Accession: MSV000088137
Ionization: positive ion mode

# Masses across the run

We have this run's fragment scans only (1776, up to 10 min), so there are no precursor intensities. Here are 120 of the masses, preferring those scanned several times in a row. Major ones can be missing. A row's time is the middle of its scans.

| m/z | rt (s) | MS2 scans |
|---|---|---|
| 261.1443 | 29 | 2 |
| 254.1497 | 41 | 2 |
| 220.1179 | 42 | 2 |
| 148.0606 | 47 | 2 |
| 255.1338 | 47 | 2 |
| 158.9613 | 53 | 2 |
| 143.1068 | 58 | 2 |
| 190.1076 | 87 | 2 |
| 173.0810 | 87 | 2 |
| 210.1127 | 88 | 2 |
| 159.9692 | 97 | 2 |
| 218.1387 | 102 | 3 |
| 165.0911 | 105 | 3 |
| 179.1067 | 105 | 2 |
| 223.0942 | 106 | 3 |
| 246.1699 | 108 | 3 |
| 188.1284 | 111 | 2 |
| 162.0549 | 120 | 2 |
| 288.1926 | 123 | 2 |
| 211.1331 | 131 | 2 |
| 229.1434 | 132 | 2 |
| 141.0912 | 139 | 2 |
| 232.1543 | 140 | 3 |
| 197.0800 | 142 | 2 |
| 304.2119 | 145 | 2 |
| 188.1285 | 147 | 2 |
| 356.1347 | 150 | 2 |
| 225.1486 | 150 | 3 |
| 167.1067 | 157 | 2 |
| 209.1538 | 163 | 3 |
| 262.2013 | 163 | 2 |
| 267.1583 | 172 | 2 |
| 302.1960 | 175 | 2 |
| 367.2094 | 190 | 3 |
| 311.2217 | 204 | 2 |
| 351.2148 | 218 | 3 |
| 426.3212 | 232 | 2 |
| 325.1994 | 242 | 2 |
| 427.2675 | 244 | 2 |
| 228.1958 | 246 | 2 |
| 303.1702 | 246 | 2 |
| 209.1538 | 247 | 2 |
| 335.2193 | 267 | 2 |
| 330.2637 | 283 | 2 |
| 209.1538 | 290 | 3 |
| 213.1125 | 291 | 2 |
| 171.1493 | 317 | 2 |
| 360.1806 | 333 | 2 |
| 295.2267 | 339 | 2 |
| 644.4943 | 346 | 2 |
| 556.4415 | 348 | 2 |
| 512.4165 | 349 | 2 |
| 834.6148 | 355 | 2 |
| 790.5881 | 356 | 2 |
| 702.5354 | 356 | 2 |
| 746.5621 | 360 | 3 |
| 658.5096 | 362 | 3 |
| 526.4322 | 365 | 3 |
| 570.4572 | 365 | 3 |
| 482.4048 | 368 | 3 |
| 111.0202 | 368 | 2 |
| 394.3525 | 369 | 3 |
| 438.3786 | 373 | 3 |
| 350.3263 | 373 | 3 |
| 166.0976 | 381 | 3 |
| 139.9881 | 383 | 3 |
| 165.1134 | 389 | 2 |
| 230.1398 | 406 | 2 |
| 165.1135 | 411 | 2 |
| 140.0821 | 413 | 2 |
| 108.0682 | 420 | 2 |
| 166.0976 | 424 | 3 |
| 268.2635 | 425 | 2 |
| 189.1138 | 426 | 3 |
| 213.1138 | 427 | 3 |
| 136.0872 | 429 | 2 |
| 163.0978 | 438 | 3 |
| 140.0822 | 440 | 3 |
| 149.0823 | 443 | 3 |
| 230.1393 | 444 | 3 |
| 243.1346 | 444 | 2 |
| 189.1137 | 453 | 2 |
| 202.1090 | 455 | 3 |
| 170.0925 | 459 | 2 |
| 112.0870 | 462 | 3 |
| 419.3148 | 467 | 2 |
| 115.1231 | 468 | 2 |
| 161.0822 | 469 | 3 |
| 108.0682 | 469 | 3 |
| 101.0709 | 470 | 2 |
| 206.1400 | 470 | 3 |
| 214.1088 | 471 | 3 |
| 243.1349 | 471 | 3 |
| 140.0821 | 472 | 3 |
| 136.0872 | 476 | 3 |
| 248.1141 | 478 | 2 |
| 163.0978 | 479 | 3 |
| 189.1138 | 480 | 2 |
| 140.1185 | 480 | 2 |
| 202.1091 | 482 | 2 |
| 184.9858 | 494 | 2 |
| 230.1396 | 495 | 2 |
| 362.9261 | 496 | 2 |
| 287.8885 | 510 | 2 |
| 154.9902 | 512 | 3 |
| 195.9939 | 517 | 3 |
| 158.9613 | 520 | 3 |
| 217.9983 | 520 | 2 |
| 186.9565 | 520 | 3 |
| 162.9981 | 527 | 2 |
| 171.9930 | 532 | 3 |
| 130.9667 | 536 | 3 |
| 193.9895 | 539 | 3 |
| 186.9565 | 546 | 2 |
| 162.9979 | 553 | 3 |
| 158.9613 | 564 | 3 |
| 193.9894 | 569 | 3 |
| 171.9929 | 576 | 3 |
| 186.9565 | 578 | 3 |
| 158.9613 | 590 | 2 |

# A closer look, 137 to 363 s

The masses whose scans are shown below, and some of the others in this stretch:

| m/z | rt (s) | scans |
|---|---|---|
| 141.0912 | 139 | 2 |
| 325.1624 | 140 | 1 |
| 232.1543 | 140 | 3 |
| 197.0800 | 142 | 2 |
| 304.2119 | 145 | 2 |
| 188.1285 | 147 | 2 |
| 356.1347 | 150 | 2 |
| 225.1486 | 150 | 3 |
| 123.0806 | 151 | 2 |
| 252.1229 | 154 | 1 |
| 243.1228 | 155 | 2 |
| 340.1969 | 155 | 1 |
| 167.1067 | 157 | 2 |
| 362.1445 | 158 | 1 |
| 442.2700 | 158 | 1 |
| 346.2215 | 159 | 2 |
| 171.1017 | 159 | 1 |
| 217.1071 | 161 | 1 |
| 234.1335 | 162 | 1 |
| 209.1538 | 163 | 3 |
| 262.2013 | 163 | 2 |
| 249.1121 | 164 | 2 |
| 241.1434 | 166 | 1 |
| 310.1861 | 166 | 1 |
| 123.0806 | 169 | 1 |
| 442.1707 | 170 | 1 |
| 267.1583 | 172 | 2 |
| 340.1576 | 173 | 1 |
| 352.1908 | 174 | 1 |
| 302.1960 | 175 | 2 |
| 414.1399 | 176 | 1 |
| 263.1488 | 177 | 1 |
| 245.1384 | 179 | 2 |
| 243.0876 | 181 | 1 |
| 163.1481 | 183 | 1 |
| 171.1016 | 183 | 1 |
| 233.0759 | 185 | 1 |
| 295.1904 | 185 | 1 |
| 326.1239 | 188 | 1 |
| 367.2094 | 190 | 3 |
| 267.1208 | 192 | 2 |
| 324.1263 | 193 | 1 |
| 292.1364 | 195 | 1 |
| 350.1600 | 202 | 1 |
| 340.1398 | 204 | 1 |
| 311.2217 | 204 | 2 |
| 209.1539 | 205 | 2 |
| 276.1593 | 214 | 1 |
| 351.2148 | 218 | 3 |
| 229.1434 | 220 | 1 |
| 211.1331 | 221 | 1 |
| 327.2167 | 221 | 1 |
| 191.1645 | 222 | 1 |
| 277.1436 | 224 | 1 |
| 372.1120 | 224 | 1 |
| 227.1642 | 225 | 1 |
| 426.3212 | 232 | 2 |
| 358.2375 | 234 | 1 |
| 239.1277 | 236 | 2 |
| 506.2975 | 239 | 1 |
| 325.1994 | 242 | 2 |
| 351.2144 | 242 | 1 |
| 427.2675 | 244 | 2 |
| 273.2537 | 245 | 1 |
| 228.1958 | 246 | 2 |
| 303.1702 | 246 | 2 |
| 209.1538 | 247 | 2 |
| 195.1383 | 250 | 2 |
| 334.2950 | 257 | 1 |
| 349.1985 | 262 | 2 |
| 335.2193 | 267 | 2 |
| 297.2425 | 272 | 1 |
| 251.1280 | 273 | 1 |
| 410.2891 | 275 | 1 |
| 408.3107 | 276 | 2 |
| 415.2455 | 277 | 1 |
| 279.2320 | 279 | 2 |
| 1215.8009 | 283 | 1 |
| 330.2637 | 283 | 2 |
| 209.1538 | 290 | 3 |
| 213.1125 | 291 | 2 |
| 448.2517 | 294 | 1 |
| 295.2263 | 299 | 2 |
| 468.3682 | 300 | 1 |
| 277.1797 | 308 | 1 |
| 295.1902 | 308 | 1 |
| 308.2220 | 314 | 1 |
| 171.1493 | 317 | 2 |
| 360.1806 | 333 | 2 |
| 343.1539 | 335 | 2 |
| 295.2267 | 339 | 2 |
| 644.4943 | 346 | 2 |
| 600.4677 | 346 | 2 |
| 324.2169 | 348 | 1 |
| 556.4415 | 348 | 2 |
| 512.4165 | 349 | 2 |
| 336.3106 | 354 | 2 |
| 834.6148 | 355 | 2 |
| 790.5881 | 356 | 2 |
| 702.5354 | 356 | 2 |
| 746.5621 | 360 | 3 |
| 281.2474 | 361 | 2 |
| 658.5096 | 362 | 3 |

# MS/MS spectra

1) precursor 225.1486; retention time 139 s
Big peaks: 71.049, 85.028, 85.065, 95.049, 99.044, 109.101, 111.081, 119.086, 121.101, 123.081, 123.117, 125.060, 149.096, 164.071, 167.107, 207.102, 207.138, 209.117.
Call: Ion formula C13H21O3+; adduct and structure open.
Fragment ions:
- 71.049 = C4H7O+ (C9H14O2 lost)
- 85.028 = C4H5O2+ (C9H16O lost)
- 85.065 = C5H9O+ (C8H12O2 lost)
- 95.049 = C6H7O+ (C7H14O2 lost)
- 99.044 = C5H7O2+ (C8H14O lost)
- 109.101 = C8H13+ (C5H8O3 lost)
- 111.081 = C7H11O+ (C6H10O2 lost)
- 119.086 = C9H11+ (C4H10O3 lost)
- 121.101 = C9H13+ (C4H8O3 lost)
- 123.081 = C8H11O+ (C5H10O2 lost)
- 123.117 = C9H15+ (C4H6O3 lost)
- 125.060 = C7H9O2+ (C6H12O lost)
- 149.096 = C10H13O+ (C3H8O2 lost)
- 167.107 = C10H15O2+ (C3H6O lost)
- 207.138 = C13H19O2+ (H2O lost)
- 209.117 = C12H17O3+ (CH4 lost)

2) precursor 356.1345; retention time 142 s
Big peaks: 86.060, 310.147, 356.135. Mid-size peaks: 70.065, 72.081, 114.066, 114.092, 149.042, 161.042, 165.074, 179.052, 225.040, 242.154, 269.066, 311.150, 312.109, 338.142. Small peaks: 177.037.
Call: Candidate ion formulas, none certain: C17H26NO3S2+ 0.82. If right, neutral C17H25NO3S2, [M+H]+. Assuming C17H26NO3S2+: fragments: 312.109 C15H22NO2S2+, 310.147 C16H24NO3S+, 269.066 C13H17O2S2+, 242.154 C16H20NO+, 225.040 C11H13OS2+, 179.052 C10H11OS+, 177.037 C10H9OS+, 165.074 C10H13S+, 161.042 C10H9S+, 149.042 C9H9S+, 114.092 C6H12NO+, 86.060 C4H8NO+, 72.081 C4H10N+, 70.065 C4H8N+.

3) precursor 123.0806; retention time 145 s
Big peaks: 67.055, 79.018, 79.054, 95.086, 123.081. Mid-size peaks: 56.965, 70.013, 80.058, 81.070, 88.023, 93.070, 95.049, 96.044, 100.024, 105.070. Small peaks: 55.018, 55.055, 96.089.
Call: Ion formula C8H11O+; adduct and structure open.
Fragment ions:
- 55.018 = C3H3O+ (C5H8 lost)
- 55.055 = C4H7+ (C4H4O lost)
- 67.055 = C5H7+ (C3H4O lost)
- 79.018 = C5H3O+ (C3H8 lost)
- 79.054 = C6H7+ (C2H4O lost)
- 81.070 = C6H9+ (C2H2O lost)
- 93.070 = C7H9+ (CH2O lost)
- 95.049 = C6H7O+ (C2H4 lost)
- 95.086 = C7H11+ (CO lost)
- 105.070 = C8H9+ (H2O lost)
- 123.081 = precursor

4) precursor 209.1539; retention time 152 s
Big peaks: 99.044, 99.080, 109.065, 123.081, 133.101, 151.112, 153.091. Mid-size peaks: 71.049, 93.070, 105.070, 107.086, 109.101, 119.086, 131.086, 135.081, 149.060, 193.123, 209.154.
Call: Ion formula C13H21O2+; adduct and structure open.
Fragment ions:
- 71.049 = C4H7O+ (C9H14O lost)
- 93.070 = C7H9+ (C6H12O2 lost)
- 99.044 = C5H7O2+ (C8H14 lost)
- 99.080 = C6H11O+ (C7H10O lost)
- 105.070 = C8H9+ (C5H12O2 lost)
- 107.086 = C8H11+ (C5H10O2 lost)
- 109.065 = C7H9O+ (C6H12O lost)
- 109.101 = C8H13+ (C5H8O2 lost)
- 119.086 = C9H11+ (C4H10O2 lost)
- 123.081 = C8H11O+ (C5H10O lost)
- 131.086 = C10H11+
- 133.101 = C10H13+ (C3H8O2 lost)
- 135.081 = C9H11O+ (C4H10O lost)
- 151.112 = C10H15O+ (C3H6O lost)
- 153.091 = C9H13O2+ (C4H8 lost)
- 193.123 = C12H17O2+ (CH4 lost)
- 209.154 = precursor

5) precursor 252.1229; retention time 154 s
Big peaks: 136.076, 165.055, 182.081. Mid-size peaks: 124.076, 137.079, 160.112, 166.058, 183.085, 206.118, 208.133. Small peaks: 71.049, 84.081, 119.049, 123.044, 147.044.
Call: Putatively Tyr-C4:0 (C13H17NO4, [M+H]+): CCCC(=O)NC(Cc1ccc(O)cc1)C(=O)O.
Fragment ions:
- 71.049 = C4H7O+ (C9H11NO3 lost)
- 119.049 = C8H7O+ (C5H11NO3 lost)
- 123.044 = C7H7O2+ (C6H11NO2 lost)
- 136.076 = C8H10NO+ tyrosine immonium
- 147.044 = C9H7O2+ (C4H11NO2 lost)
- 165.055 = C9H9O3+ (C4H9NO lost)
- 182.081 = C9H12NO3+ (C4H6O lost)
- 206.118 = C12H16NO2+ (CH2O2 lost)

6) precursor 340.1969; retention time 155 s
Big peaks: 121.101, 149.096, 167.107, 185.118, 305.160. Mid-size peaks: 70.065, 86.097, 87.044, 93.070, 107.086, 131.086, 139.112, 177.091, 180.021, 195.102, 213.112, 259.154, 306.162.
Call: Ion C14H30NO8+, likely [M+NH4]+ of C14H26O8; structure open.
Fragment ions:
- 87.044 = C4H7O2+
- 93.070 = C7H9+
- 107.086 = C8H11+
- 121.101 = C9H13+
- 131.086 = C10H11+
- 139.112 = C9H15O+
- 149.096 = C10H13O+
- 167.107 = C10H15O2+
- 177.091 = C11H13O2+
- 185.118 = C10H17O3+
- 195.102 = C11H15O3+
- 213.112 = C11H17O4+
- 259.154 = C13H23O5+
- 305.160 = C14H25O7+ (H2O + NH3 lost)

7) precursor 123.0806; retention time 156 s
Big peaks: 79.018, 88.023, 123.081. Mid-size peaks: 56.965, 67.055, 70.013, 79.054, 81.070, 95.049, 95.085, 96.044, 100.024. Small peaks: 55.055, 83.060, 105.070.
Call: Ion C8H11O+, likely [M+H]+ of C8H10O; structure open.
Fragment ions:
- 55.055 = C4H7+ (C4H4O lost)
- 67.055 = C5H7+ (C3H4O lost)
- 79.018 = C5H3O+ (C3H8 lost)
- 79.054 = C6H7+ (C2H4O lost)
- 81.070 = C6H9+ (C2H2O lost)
- 95.049 = C6H7O+ (C2H4 lost)
- 95.085 = C7H11+ (CO lost)
- 105.070 = C8H9+ (H2O lost)
- 123.081 = precursor

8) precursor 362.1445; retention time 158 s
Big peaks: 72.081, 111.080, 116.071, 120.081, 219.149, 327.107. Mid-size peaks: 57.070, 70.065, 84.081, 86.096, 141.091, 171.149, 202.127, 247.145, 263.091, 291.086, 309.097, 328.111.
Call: Tentative composition C15H24NO9+.
Fragment ions:
- 57.070 = C4H9+
- 70.065 = C4H8N+
- 72.081 = C4H10N+
- 84.081 = C5H10N+
- 86.096 = C5H12N+
- 111.080 = C7H11O+
- 116.071 = C5H10NO2+
- 120.081 = C8H10N+
- 141.091 = C8H13O2+
- 263.091 = C14H15O5+
- 291.086 = C15H15O6+
- 309.097 = C15H17O7+ (2 H2O + NH3 lost)
- 327.107 = C15H19O8+ (H2O + NH3 lost)

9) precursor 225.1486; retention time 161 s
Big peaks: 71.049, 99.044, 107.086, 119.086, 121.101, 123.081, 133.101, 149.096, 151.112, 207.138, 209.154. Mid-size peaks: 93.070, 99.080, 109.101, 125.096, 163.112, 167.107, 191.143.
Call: Ion formula C13H21O3+; adduct and structure open.
Fragment ions:
- 71.049 = C4H7O+ (C9H14O2 lost)
- 93.070 = C7H9+ (C6H12O3 lost)
- 99.044 = C5H7O2+ (C8H14O lost)
- 99.080 = C6H11O+ (C7H10O2 lost)
- 107.086 = C8H11+ (C5H10O3 lost)
- 109.101 = C8H13+ (C5H8O3 lost)
- 119.086 = C9H11+ (C4H10O3 lost)
- 121.101 = C9H13+ (C4H8O3 lost)
- 123.081 = C8H11O+ (C5H10O2 lost)
- 125.096 = C8H13O+ (C5H8O2 lost)
- 133.101 = C10H13+ (C3H8O3 lost)
- 149.096 = C10H13O+ (C3H8O2 lost)
- 151.112 = C10H15O+ (C3H6O2 lost)
- 163.112 = C11H15O+ (C2H6O2 lost)
- 167.107 = C10H15O2+ (C3H6O lost)
- 207.138 = C13H19O2+ (H2O lost)

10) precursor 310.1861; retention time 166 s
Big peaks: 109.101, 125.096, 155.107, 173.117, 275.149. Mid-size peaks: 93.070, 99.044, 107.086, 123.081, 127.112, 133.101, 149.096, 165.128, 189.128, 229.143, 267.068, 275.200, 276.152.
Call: Ion C13H28NO7+, likely [M+NH4]+ of C13H24O7; structure open.
Fragment ions:
- 93.070 = C7H9+
- 99.044 = C5H7O2+
- 107.086 = C8H11+
- 109.101 = C8H13+
- 123.081 = C8H11O+
- 125.096 = C8H13O+
- 127.112 = C8H15O+ (C5H13NO6 lost)
- 133.101 = C10H13+
- 149.096 = C10H13O+
- 155.107 = C9H15O2+
- 165.128 = C11H17O+
- 173.117 = C9H17O3+ (C4H11NO4 lost)
- 229.143 = C12H21O4+
- 275.149 = C13H23O6+ (H2O + NH3 lost)

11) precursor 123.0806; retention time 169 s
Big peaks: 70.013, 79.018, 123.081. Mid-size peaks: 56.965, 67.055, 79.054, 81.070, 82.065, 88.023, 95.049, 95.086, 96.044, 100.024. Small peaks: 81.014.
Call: Ion C8H11O+, likely [M+H]+ of C8H10O; structure open.
Fragment ions:
- 67.055 = C5H7+ (C3H4O lost)
- 79.018 = C5H3O+ (C3H8 lost)
- 79.054 = C6H7+ (C2H4O lost)
- 81.070 = C6H9+ (C2H2O lost)
- 95.049 = C6H7O+ (C2H4 lost)
- 95.086 = C7H11+ (CO lost)
- 123.081 = precursor

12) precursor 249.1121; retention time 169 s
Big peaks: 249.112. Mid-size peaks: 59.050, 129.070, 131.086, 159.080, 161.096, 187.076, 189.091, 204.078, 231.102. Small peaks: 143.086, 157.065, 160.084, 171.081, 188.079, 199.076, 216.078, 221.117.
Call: Ion formula C14H17O4+; adduct and structure open.
Fragment ions:
- 59.050 = C3H7O+ (C11H10O3 lost)
- 129.070 = C10H9+ (C4H8O4 lost)
- 131.086 = C10H11+ (C4H6O4 lost)
- 143.086 = C11H11+ (C3H6O4 lost)
- 157.065 = C11H9O+ (C3H8O3 lost)
- 159.080 = C11H11O+ (C3H6O3 lost)
- 161.096 = C11H13O+ (C3H4O3 lost)
- 171.081 = C12H11O+ (C2H6O3 lost)
- 187.076 = C12H11O2+ (C2H6O2 lost)
- 189.091 = C12H13O2+ (C2H4O2 lost)
- 199.076 = C13H11O2+
- 204.078 = C12H12O3+•
- 216.078 = C13H12O3+•
- 221.117 = C13H17O3+ (CO lost)
- 231.102 = C14H15O3+ (H2O lost)
- 249.112 = precursor

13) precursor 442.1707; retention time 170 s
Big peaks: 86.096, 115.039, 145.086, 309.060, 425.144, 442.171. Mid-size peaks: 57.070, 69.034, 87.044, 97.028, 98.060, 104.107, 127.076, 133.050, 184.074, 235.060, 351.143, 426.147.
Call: Tentative composition C20H28NO10+.
Fragment ions:
- 57.070 = C4H9+
- 69.034 = C4H5O+
- 87.044 = C4H7O2+
- 97.028 = C5H5O2+
- 115.039 = C5H7O3+
- 127.076 = C7H11O2+
- 133.050 = C5H9O4+
- 145.086 = C7H13O3+
- 235.060 = C12H11O5+
- 309.060 = C14H13O8+ (C6H15NO2 lost)
- 351.143 = C18H23O7+ (C2H5NO3 lost)
- 425.144 = C20H25O10+ (NH3 lost)
- 442.171 = precursor

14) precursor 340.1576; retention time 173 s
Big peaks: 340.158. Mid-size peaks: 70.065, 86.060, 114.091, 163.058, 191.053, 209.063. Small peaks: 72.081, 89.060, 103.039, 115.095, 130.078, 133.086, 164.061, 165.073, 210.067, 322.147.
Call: Ion C17H26NO4S+, likely [M+H]+ of C17H25NO4S; structure open.
Fragment ions:
- 70.065 = C4H8N+
- 72.081 = C4H10N+
- 86.060 = C4H8NO+
- 103.039 = C4H7O3+
- 114.091 = C6H12NO+
- 163.058 = C10H11S+ (C7H15NO4 lost)
- 165.073 = C10H13S+ (C7H13NO4 lost)
- 191.053 = C11H11OS+ (C6H15NO3 lost)
- 209.063 = C11H13O2S+ (C6H13NO2 lost)
- 322.147 = C17H24NO3S+ (H2O lost)
- 340.158 = precursor

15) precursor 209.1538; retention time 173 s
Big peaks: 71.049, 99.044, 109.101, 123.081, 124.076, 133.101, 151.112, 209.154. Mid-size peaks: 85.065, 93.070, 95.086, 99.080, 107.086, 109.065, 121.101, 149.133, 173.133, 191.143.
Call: Ion formula C13H21O2+; adduct and structure open.
Fragment ions:
- 71.049 = C4H7O+ (C9H14O lost)
- 85.065 = C5H9O+ (C8H12O lost)
- 93.070 = C7H9+ (C6H12O2 lost)
- 95.086 = C7H11+ (C6H10O2 lost)
- 99.044 = C5H7O2+ (C8H14 lost)
- 99.080 = C6H11O+ (C7H10O lost)
- 107.086 = C8H11+ (C5H10O2 lost)
- 109.065 = C7H9O+ (C6H12O lost)
- 109.101 = C8H13+ (C5H8O2 lost)
- 121.101 = C9H13+ (C4H8O2 lost)
- 123.081 = C8H11O+ (C5H10O lost)
- 133.101 = C10H13+ (C3H8O2 lost)
- 149.133 = C11H17+ (C2H4O2 lost)
- 151.112 = C10H15O+ (C3H6O lost)
- 173.133 = C13H17+ (2 H2O lost)
- 191.143 = C13H19O+ (H2O lost)
- 209.154 = precursor

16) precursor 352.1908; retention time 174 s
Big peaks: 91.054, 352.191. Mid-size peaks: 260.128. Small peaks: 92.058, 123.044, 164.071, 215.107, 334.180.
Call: Ion formula C22H26NO3+; adduct and structure open. Class: Piperidines.
Fragment ions:
- 91.054 = C7H7+
- 123.044 = C7H7O2+
- 164.071 = C9H10NO2+ (C13H16O lost)
- 215.107 = C14H15O2+ (C8H11NO lost)
- 260.128 = C15H18NO3+ (C7H8 lost)
- 334.180 = C22H24NO2+ (H2O lost)
- 352.191 = precursor

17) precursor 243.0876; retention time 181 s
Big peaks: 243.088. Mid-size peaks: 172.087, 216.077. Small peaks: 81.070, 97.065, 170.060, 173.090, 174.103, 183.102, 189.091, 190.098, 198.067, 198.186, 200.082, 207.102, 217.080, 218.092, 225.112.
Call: [M+H]+ of C12H10N4O2. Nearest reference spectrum lumichrome, Cc1cc2nc3nc(O)nc(O)c3nc2cc1C; the fit is partial, so an isomer is as likely.
Fragment ions:
- 172.087 = C10H10N3+ (C2HNO2 lost)
- 198.067 = C11H8N3O+ (CH3NO lost)
- 200.082 = C11H10N3O+ (HNCO lost)
- 216.077 = C11H10N3O2+ (HCN lost)
- 243.088 = precursor

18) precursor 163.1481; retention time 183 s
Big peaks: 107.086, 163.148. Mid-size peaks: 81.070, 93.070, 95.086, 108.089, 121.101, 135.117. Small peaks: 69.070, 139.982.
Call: Ion formula C12H19+; adduct and structure open.
Fragment ions:
- 69.070 = C5H9+ (C7H10 lost)
- 81.070 = C6H9+ (C6H10 lost)
- 93.070 = C7H9+ (C5H10 lost)
- 95.086 = C7H11+ (C5H8 lost)
- 107.086 = C8H11+ (C4H8 lost)
- 121.101 = C9H13+ (C3H6 lost)
- 135.117 = C10H15+ (C2H4 lost)
- 163.148 = precursor

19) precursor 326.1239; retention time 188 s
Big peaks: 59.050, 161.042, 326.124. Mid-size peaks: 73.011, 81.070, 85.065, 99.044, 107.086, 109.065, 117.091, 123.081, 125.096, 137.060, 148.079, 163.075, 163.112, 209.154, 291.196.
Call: Candidate ion formulas, none certain: C16H24NO2S2+ 0.80. If right, neutral C16H23NO2S2, [M+H]+. Assuming C16H24NO2S2+: assigned product ions: 209.154 C13H21O2+, 163.112 C11H15O+, 163.075 C10H11O2+, 161.042 C10H9S+, 148.079 C6H14NOS+, 137.060 C8H9O2+, 125.096 C8H13O+, 123.081 C8H11O+, 117.091 C6H13O2+, 109.065 C7H9O+, 107.086 C8H11+, 99.044 C5H7O2+, 85.065 C5H9O+, 81.070 C6H9+, 73.011 C3H5S+, 59.050 C3H7O+.

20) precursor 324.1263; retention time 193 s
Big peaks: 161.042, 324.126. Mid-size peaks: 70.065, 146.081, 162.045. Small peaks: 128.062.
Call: Ion C16H22NO4S+, likely [M+H]+ of C16H21NO4S; structure open. Class: Benzothiophenes.
Fragment ions:
- 70.065 = C4H8N+
- 146.081 = C6H12NO3+ (C10H10OS lost)
- 161.042 = C10H9S+ (C6H13NO4 lost)
- 324.126 = precursor

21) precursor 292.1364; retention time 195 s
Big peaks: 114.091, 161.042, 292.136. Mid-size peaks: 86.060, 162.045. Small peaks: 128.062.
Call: Neutral formula C16H21NO2S ([M+H]+); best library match Edonerpic, SMILES OC1CN(CCCOCCc2ccc3sccc3c2)C1.
Fragment ions:
- 86.060 = C4H8NO+
- 114.091 = C6H12NO+ (C10H10OS lost)
- 161.042 = C10H9S+ (C6H13NO2 lost)
- 292.136 = precursor

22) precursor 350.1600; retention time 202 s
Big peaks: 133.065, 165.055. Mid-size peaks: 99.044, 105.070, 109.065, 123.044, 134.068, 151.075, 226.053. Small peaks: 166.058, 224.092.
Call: Ion C18H24NO6+, likely [M+NH4]+ of C18H20O6; structure open.
Fragment ions:
- 99.044 = C5H7O2+
- 105.070 = C8H9+
- 109.065 = C7H9O+
- 123.044 = C7H7O2+
- 133.065 = C9H9O+
- 151.075 = C9H11O2+ (C9H13NO4 lost)
- 165.055 = C9H9O3+ (C9H15NO3 lost)
- 224.092 = C11H14NO4+ (C7H10O2 lost)

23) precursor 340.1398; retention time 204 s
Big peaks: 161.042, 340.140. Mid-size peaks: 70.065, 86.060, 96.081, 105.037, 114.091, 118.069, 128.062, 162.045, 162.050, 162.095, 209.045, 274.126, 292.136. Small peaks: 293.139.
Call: Formula only (level 4): C17H25NO2S2, [M+H]+.
Fragment ions:
- 70.065 = C4H8N+
- 86.060 = C4H8NO+
- 96.081 = C6H10N+
- 105.037 = C4H9OS+
- 114.091 = C6H12NO+
- 118.069 = C5H12NS+
- 161.042 = C10H9S+ (C7H17NO2S lost)
- 162.095 = C7H16NOS+ (C10H10OS lost)
- 209.045 = C11H13S2+ (C6H13NO2 lost)
- 274.126 = C16H20NOS+
- 292.136 = C16H22NO2S+ (CH4S lost)
- 340.140 = precursor

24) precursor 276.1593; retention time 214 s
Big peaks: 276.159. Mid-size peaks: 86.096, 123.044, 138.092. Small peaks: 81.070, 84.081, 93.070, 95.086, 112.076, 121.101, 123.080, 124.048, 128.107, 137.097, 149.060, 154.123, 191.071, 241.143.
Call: Ion C16H22NO3+, likely [M+H]+ of C16H21NO3; structure open.
Fragment ions:
- 81.070 = C6H9+ (C10H13NO3 lost)
- 84.081 = C5H10N+ (C11H12O3 lost)
- 86.096 = C5H12N+ (C11H10O3 lost)
- 93.070 = C7H9+ (C9H13NO3 lost)
- 95.086 = C7H11+ (C9H11NO3 lost)
- 112.076 = C6H10NO+ (C10H12O2 lost)
- 121.101 = C9H13+ (C7H9NO3 lost)
- 123.044 = C7H7O2+ (C9H15NO lost)
- 123.080 = C8H11O+ (C8H11NO2 lost)
- 128.107 = C7H14NO+ (C9H8O2 lost)
- 137.097 = C9H13O+ (C7H9NO2 lost)
- 138.092 = C8H12NO+ (C8H10O2 lost)
- 149.060 = C9H9O2+ (C7H13NO lost)
- 154.123 = C9H16NO+ (C7H6O2 lost)
- 191.071 = C11H11O3+ (C5H11N lost)
- 276.159 = precursor
Ranked candidates for C16H21NO3 [M+H]+:
- O=C(C=CCCc1ccc(O)c(O)c1)N1CCCCC1 (in silico) 0.18
- not listed 0.82

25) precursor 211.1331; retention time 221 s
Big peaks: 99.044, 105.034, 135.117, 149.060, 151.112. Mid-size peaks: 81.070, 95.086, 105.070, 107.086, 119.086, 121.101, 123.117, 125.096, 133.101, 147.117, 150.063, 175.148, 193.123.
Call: Ion formula C12H19O3+; adduct and structure open.
Fragment ions:
- 81.070 = C6H9+ (C6H10O3 lost)
- 95.086 = C7H11+ (C5H8O3 lost)
- 99.044 = C5H7O2+ (C7H12O lost)
- 105.034 = C7H5O+
- 105.070 = C8H9+ (C4H10O3 lost)
- 107.086 = C8H11+ (C4H8O3 lost)
- 119.086 = C9H11+ (C3H8O3 lost)
- 121.101 = C9H13+ (C3H6O3 lost)
- 123.117 = C9H15+ (C3H4O3 lost)
- 125.096 = C8H13O+ (C4H6O2 lost)
- 133.101 = C10H13+ (C2H6O3 lost)
- 135.117 = C10H15+ (C2H4O3 lost)
- 147.117 = C11H15+ (CH2O2 + H2O lost)
- 149.060 = C9H9O2+
- 151.112 = C10H15O+ (C2H4O2 lost)
- 193.123 = C12H17O2+ (H2O lost)

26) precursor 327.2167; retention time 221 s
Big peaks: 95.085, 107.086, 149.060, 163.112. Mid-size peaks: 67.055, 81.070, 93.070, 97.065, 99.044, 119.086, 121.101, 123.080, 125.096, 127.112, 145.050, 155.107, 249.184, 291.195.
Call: Ion formula C18H31O5+; adduct and structure open.
Fragment ions:
- 67.055 = C5H7+
- 81.070 = C6H9+
- 93.070 = C7H9+
- 95.085 = C7H11+
- 97.065 = C6H9O+
- 99.044 = C5H7O2+
- 107.086 = C8H11+
- 119.086 = C9H11+
- 121.101 = C9H13+
- 123.080 = C8H11O+
- 125.096 = C8H13O+
- 127.112 = C8H15O+
- 145.050 = C6H9O4+ (C12H22O lost)
- 149.060 = C9H9O2+
- 155.107 = C9H15O2+ (C9H16O3 lost)
- 163.112 = C11H15O+ (C7H16O4 lost)
- 249.184 = C16H25O2+ (C2H6O3 lost)
- 291.195 = C18H27O3+ (2 H2O lost)

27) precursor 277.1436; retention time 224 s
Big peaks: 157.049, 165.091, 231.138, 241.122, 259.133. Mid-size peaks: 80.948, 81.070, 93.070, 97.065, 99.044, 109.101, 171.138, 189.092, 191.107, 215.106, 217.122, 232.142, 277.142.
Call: Ion C16H21O4+, likely [M+H]+ of C16H20O4; structure open.
Fragment ions:
- 81.070 = C6H9+ (C10H12O4 lost)
- 93.070 = C7H9+ (C9H12O4 lost)
- 97.065 = C6H9O+ (C10H12O3 lost)
- 99.044 = C5H7O2+ (C11H14O2 lost)
- 109.101 = C8H13+ (C8H8O4 lost)
- 157.049 = C7H9O4+ (C9H12 lost)
- 165.091 = C10H13O2+ (C6H8O2 lost)
- 189.092 = C12H13O2+ (C4H8O2 lost)
- 191.107 = C12H15O2+ (C4H6O2 lost)
- 215.106 = C14H15O2+ (C2H6O2 lost)
- 217.122 = C14H17O2+ (C2H4O2 lost)
- 231.138 = C15H19O2+ (CH2O2 lost)
- 241.122 = C16H17O2+ (2 H2O lost)
- 259.133 = C16H19O3+ (H2O lost)
- 277.142 = precursor
Ranked candidates for C16H20O4 [M+H]+:
- CC1=C(C)C(=O)C(CCC2(C)CCC(=O)O2)=C(C)C1=O 0.08
- CC(=CCC1=C(C)C(=O)C(C)=C(C)C1=O)CCC(=O)O 0.08
- not listed 0.84

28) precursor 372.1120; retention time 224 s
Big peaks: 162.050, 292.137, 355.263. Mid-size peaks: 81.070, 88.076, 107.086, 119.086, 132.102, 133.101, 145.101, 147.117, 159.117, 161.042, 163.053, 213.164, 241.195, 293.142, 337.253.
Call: Small ions: 159.117 C12H15+, 147.117 C11H15+, 145.101 C11H13+, 133.101 C10H13+, 132.102 C6H14NO2+, 119.086 C9H11+, 107.086 C8H11+, 88.076 C4H10NO+, 81.070 C6H9+.

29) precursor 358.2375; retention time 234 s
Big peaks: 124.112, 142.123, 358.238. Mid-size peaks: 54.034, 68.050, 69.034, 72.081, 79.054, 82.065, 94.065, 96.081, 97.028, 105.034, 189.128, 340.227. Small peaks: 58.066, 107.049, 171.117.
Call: [M+H]+, C22H31NO3, CCN(CC)CC#CCOC(=O)C(O)(c1ccccc1)C1CCCCC1, oxybutynin [level 2]. Compound class: Benzenoids > Benzene and substituted derivatives.
Fragment ions:
- 54.034 = C3H4N+
- 58.066 = C3H8N+
- 68.050 = C4H6N+
- 69.034 = C4H5O+
- 72.081 = C4H10N+
- 79.054 = C6H7+
- 82.065 = C5H8N+
- 94.065 = C6H8N+
- 96.081 = C6H10N+
- 97.028 = C5H5O2+
- 105.034 = C7H5O+
- 107.049 = C7H7O+
- 124.112 = C8H14N+
- 142.123 = C8H16NO+
- 171.117 = C13H15+ (C9H17NO3 lost)
- 189.128 = C13H17O+ (C9H15NO2 lost)
- 340.227 = C22H30NO2+ (H2O lost)
- 358.238 = precursor

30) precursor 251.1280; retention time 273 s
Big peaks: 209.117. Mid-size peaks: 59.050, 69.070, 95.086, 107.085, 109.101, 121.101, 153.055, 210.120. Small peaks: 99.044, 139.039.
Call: Ion formula C14H19O4+; adduct and structure open.
Fragment ions:
- 59.050 = C3H7O+ (C11H12O3 lost)
- 69.070 = C5H9+ (C9H10O4 lost)
- 95.086 = C7H11+ (C7H8O4 lost)
- 99.044 = C5H7O2+ (C9H12O2 lost)
- 107.085 = C8H11+ (C6H8O4 lost)
- 109.101 = C8H13+ (C6H6O4 lost)
- 121.101 = C9H13+ (C5H6O4 lost)
- 139.039 = C7H7O3+ (C7H12O lost)
- 153.055 = C8H9O3+ (C6H10O lost)
- 209.117 = C12H17O3+ (C2H2O lost)
Ranked candidates:
- CCCCCc1oc(CCC(=O)O)c(C(=O)O)c1C as [M+H-H2O]+ 0.12
- (7-methoxy-2,2-dimethyl-3,4-dihydrochromen-6-yl) acetate, COc1cc2c(cc1OC(C)=O)CCC(C)(C)O2 as [M+H]+ 0.10
- not listed 0.78

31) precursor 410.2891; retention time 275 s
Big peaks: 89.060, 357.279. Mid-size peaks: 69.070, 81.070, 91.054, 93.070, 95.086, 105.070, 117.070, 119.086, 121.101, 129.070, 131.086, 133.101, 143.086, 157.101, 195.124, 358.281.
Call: Small ions: 157.101 C12H13+, 143.086 C11H11+, 133.101 C10H13+, 131.086 C10H11+, 129.070 C10H9+, 121.101 C9H13+, 119.086 C9H11+, 117.070 C9H9+, 105.070 C8H9+, 95.086 C7H11+, 93.070 C7H9+, 91.054 C7H7+, 89.060 C4H9O2+, 81.070 C6H9+, 69.070 C5H9+. Commonly read as 91.054 (benzyl or tropylium), 89.060 (polyethylene glycol unit), though other structures fit.

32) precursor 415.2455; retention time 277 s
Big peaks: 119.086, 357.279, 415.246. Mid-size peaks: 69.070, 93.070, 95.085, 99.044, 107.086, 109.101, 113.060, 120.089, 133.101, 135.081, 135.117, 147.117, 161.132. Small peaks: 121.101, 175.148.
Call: Small ions: 161.132 C12H17+, 147.117 C11H15+, 135.117 C10H15+, 135.081 C9H11O+, 133.101 C10H13+, 119.086 C9H11+, 113.060 C6H9O2+, 109.101 C8H13+, 107.086 C8H11+, 99.044 C5H7O2+, 95.085 C7H11+, 93.070 C7H9+, 69.070 C5H9+.

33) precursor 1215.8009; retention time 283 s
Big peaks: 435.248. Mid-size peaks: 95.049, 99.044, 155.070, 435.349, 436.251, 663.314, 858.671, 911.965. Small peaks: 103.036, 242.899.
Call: Small ions: 155.070 C8H11O3+, 99.044 C5H7O2+, 95.049 C6H7O+.

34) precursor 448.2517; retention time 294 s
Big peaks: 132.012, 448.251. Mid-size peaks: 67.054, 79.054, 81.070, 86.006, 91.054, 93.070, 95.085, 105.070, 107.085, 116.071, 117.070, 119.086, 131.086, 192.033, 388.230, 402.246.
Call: Best formula C25H37NO4S as [M+H]+; not identified further.
Fragment ions:
- 67.054 = C5H7+
- 79.054 = C6H7+
- 81.070 = C6H9+
- 86.006 = C3H4NS+
- 91.054 = C7H7+
- 93.070 = C7H9+
- 95.085 = C7H11+
- 105.070 = C8H9+
- 107.085 = C8H11+
- 116.071 = C5H10NO2+
- 117.070 = C9H9+
- 119.086 = C9H11+
- 131.086 = C10H11+
- 132.012 = C4H6NO2S+
- 192.033 = C6H10NO4S+
- 388.230 = C23H34NO2S+ (C2H4O2 lost)
- 402.246 = C24H36NO2S+ (CH2O2 lost)
- 448.251 = precursor

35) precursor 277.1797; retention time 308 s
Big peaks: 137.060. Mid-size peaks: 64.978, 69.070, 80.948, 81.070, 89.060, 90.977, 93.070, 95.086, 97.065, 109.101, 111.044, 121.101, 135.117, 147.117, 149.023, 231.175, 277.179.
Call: Ion C17H25O3+, likely [M+H]+ of C17H24O3; structure open.
Fragment ions:
- 69.070 = C5H9+
- 81.070 = C6H9+ (C11H16O3 lost)
- 93.070 = C7H9+ (C10H16O3 lost)
- 95.086 = C7H11+ (C10H14O3 lost)
- 97.065 = C6H9O+ (C11H16O2 lost)
- 109.101 = C8H13+ (C9H12O3 lost)
- 111.044 = C6H7O2+ (C11H18O lost)
- 121.101 = C9H13+ (C8H12O3 lost)
- 135.117 = C10H15+ (C7H10O3 lost)
- 137.060 = C8H9O2+ (C9H16O lost)
- 147.117 = C11H15+ (C6H10O3 lost)
- 149.023 = C8H5O3+ (C9H20 lost)
- 231.175 = C16H23O+ (CH2O2 lost)
- 277.179 = precursor

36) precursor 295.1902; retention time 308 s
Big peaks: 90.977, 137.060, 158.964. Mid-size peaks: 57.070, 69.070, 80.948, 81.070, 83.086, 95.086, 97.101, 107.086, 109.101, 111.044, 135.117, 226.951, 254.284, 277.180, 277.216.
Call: Ion formula C17H27O4+; adduct and structure open.

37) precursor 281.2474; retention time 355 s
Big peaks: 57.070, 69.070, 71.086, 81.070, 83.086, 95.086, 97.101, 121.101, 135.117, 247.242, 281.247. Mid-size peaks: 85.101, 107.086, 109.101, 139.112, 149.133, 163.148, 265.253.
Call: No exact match. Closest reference: FA 18:1 ([M+H-H2O]+ 265.2526), shifted by +15.9949 (+O). 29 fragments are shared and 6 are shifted. Ion formula C18H33O2+. Suggests an extra oxygen (hydroxylated or oxidized form). The link is tentative.
Fragment ions:
- 57.070 = C4H9+
- 69.070 = C5H9+
- 71.086 = C5H11+
- 81.070 = C6H9+
- 83.086 = C6H11+ (C12H22O2 lost)
- 85.101 = C6H13+ (C12H20O2 lost)
- 95.086 = C7H11+ (C11H22O2 lost)
- 97.101 = C7H13+ (C11H20O2 lost)
- 107.086 = C8H11+ (C10H22O2 lost)
- 109.101 = C8H13+ (C10H20O2 lost)
- 121.101 = C9H13+ (C9H20O2 lost)
- 135.117 = C10H15+ (C8H18O2 lost)
- 139.112 = C9H15O+ (C9H18O lost)
- 149.133 = C11H17+ (C7H16O2 lost)
- 163.148 = C12H19+ (C6H14O2 lost)
- 281.247 = precursor

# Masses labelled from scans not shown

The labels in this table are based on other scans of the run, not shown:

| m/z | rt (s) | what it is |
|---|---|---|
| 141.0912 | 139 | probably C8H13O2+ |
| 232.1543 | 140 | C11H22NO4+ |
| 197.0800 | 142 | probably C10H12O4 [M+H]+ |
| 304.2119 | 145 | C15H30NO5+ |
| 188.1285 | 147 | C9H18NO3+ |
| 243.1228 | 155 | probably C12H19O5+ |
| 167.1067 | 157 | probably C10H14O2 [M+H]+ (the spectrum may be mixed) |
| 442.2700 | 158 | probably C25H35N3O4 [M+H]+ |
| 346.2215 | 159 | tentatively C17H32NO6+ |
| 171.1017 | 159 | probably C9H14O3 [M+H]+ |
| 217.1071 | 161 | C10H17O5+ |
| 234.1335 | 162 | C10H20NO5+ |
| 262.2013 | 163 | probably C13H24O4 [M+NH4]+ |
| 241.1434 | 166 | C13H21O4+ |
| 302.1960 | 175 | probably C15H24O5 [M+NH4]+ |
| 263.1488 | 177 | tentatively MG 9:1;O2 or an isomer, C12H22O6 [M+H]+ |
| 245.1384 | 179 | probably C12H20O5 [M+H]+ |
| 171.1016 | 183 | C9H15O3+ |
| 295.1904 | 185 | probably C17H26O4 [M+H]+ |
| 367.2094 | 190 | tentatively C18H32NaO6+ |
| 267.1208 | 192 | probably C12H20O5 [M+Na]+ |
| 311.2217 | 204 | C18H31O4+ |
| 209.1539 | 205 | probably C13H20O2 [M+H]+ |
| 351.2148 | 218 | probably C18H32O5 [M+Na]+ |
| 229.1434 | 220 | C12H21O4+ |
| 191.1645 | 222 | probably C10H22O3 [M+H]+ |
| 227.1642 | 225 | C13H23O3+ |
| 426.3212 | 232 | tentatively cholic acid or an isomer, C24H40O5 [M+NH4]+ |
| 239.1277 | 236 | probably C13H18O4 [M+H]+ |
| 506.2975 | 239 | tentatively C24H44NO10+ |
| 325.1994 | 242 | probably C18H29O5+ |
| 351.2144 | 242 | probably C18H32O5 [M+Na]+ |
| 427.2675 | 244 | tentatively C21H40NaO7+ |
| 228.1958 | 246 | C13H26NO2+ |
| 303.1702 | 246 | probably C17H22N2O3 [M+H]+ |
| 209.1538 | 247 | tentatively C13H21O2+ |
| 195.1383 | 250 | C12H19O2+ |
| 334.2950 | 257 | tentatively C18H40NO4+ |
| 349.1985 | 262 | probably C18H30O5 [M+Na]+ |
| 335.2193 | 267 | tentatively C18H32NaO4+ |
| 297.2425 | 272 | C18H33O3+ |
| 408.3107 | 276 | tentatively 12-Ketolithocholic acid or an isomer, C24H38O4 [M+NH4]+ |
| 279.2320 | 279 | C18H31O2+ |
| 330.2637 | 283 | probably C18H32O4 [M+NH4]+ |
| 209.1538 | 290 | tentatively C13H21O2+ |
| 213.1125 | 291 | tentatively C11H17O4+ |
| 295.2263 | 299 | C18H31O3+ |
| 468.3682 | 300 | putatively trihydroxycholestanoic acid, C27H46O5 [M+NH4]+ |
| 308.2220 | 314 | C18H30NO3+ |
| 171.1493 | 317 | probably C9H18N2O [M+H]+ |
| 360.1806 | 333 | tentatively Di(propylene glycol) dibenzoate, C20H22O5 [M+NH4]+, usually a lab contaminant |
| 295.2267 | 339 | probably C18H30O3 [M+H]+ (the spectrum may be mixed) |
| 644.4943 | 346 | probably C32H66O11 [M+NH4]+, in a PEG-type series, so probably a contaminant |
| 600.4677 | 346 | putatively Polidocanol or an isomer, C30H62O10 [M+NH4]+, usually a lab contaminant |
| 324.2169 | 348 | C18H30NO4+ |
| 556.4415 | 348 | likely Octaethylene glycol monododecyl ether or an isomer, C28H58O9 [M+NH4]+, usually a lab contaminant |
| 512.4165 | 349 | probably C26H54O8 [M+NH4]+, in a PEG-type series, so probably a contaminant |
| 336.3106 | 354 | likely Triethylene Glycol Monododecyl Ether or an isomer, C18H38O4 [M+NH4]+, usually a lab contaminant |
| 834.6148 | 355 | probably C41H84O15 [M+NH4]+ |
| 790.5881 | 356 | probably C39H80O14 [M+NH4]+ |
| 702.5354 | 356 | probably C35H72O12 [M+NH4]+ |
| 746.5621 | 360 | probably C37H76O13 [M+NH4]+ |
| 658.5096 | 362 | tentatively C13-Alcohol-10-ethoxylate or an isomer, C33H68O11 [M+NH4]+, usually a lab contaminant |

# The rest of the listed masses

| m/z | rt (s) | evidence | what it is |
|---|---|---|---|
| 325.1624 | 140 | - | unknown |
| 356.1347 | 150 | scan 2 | unknown |
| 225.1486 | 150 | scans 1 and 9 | C13H21O3+ |
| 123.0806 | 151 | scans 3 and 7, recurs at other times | probably C8H10O [M+H]+ (perhaps background, or a peak's tail) |
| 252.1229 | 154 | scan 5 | putatively Tyr-C4:0, C13H17NO4 [M+H]+ |
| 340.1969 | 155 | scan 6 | probably C14H26O8 [M+NH4]+ |
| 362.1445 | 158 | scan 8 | tentatively C15H24NO9+ |
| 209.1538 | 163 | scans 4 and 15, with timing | probably [M+H-2H2O]+ of the molecule that gives 262.2013 (C13H24O4) |
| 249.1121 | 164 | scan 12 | C14H17O4+ |
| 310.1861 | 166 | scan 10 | probably C13H24O7 [M+NH4]+ |
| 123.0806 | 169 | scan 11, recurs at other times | probably C8H10O [M+H]+ (perhaps background, or a peak's tail) |
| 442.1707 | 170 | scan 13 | tentatively C20H28NO10+ |
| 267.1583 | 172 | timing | probably [M+H-H2O]+ of the molecule that gives 302.1960 (C15H24O5) |
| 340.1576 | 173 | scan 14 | probably C17H25NO4S [M+H]+ |
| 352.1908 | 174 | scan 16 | C22H26NO3+ |
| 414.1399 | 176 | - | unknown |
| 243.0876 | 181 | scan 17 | tentatively lumichrome or an isomer, C12H10N4O2 [M+H]+ |
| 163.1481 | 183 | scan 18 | C12H19+ |
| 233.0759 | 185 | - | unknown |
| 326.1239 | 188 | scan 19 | unknown |
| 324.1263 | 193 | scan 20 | probably C16H21NO4S [M+H]+ |
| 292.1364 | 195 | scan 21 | putatively Edonerpic, C16H21NO2S [M+H]+ |
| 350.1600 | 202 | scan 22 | probably C18H20O6 [M+NH4]+ |
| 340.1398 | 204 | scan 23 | probably C17H25NO2S2 [M+H]+ |
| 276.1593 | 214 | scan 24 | probably C16H21NO3 [M+H]+ |
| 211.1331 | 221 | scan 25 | C12H19O3+ |
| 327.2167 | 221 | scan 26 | C18H31O5+ |
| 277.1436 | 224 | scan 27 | probably C16H20O4 [M+H]+ |
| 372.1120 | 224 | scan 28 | unknown |
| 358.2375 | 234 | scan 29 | putatively oxybutynin, C22H31NO3 [M+H]+ |
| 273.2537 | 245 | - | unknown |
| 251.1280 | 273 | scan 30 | C14H19O4+ |
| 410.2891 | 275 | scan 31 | unknown |
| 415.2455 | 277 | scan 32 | unknown |
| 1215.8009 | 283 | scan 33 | unknown |
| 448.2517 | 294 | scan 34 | probably C25H37NO4S [M+H]+ |
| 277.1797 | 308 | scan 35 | probably C17H24O3 [M+H]+ |
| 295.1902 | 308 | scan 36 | probably C17H27O4+ |
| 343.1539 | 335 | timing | probably [M+H]+ of the molecule that gives 360.1806 (tentatively Di(propylene glycol) dibenzoate), usually a lab contaminant |
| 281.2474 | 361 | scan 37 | C18H33O2+ |

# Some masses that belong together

- At 163 s, 2 masses probably come from one molecule, C13H24O4: 262.2013 [M+NH4]+ and 209.1538 [M+H-2H2O]+.
- At 175 s, 2 masses probably come from one molecule, C15H24O5: 302.1960 [M+NH4]+ and 267.1583 [M+H-H2O]+.
- At 333 s, 2 masses probably come from one molecule, tentatively Di(propylene glycol) dibenzoate (C20H22O5), usually a lab contaminant: 360.1806 [M+NH4]+ and 343.1539 [M+H]+.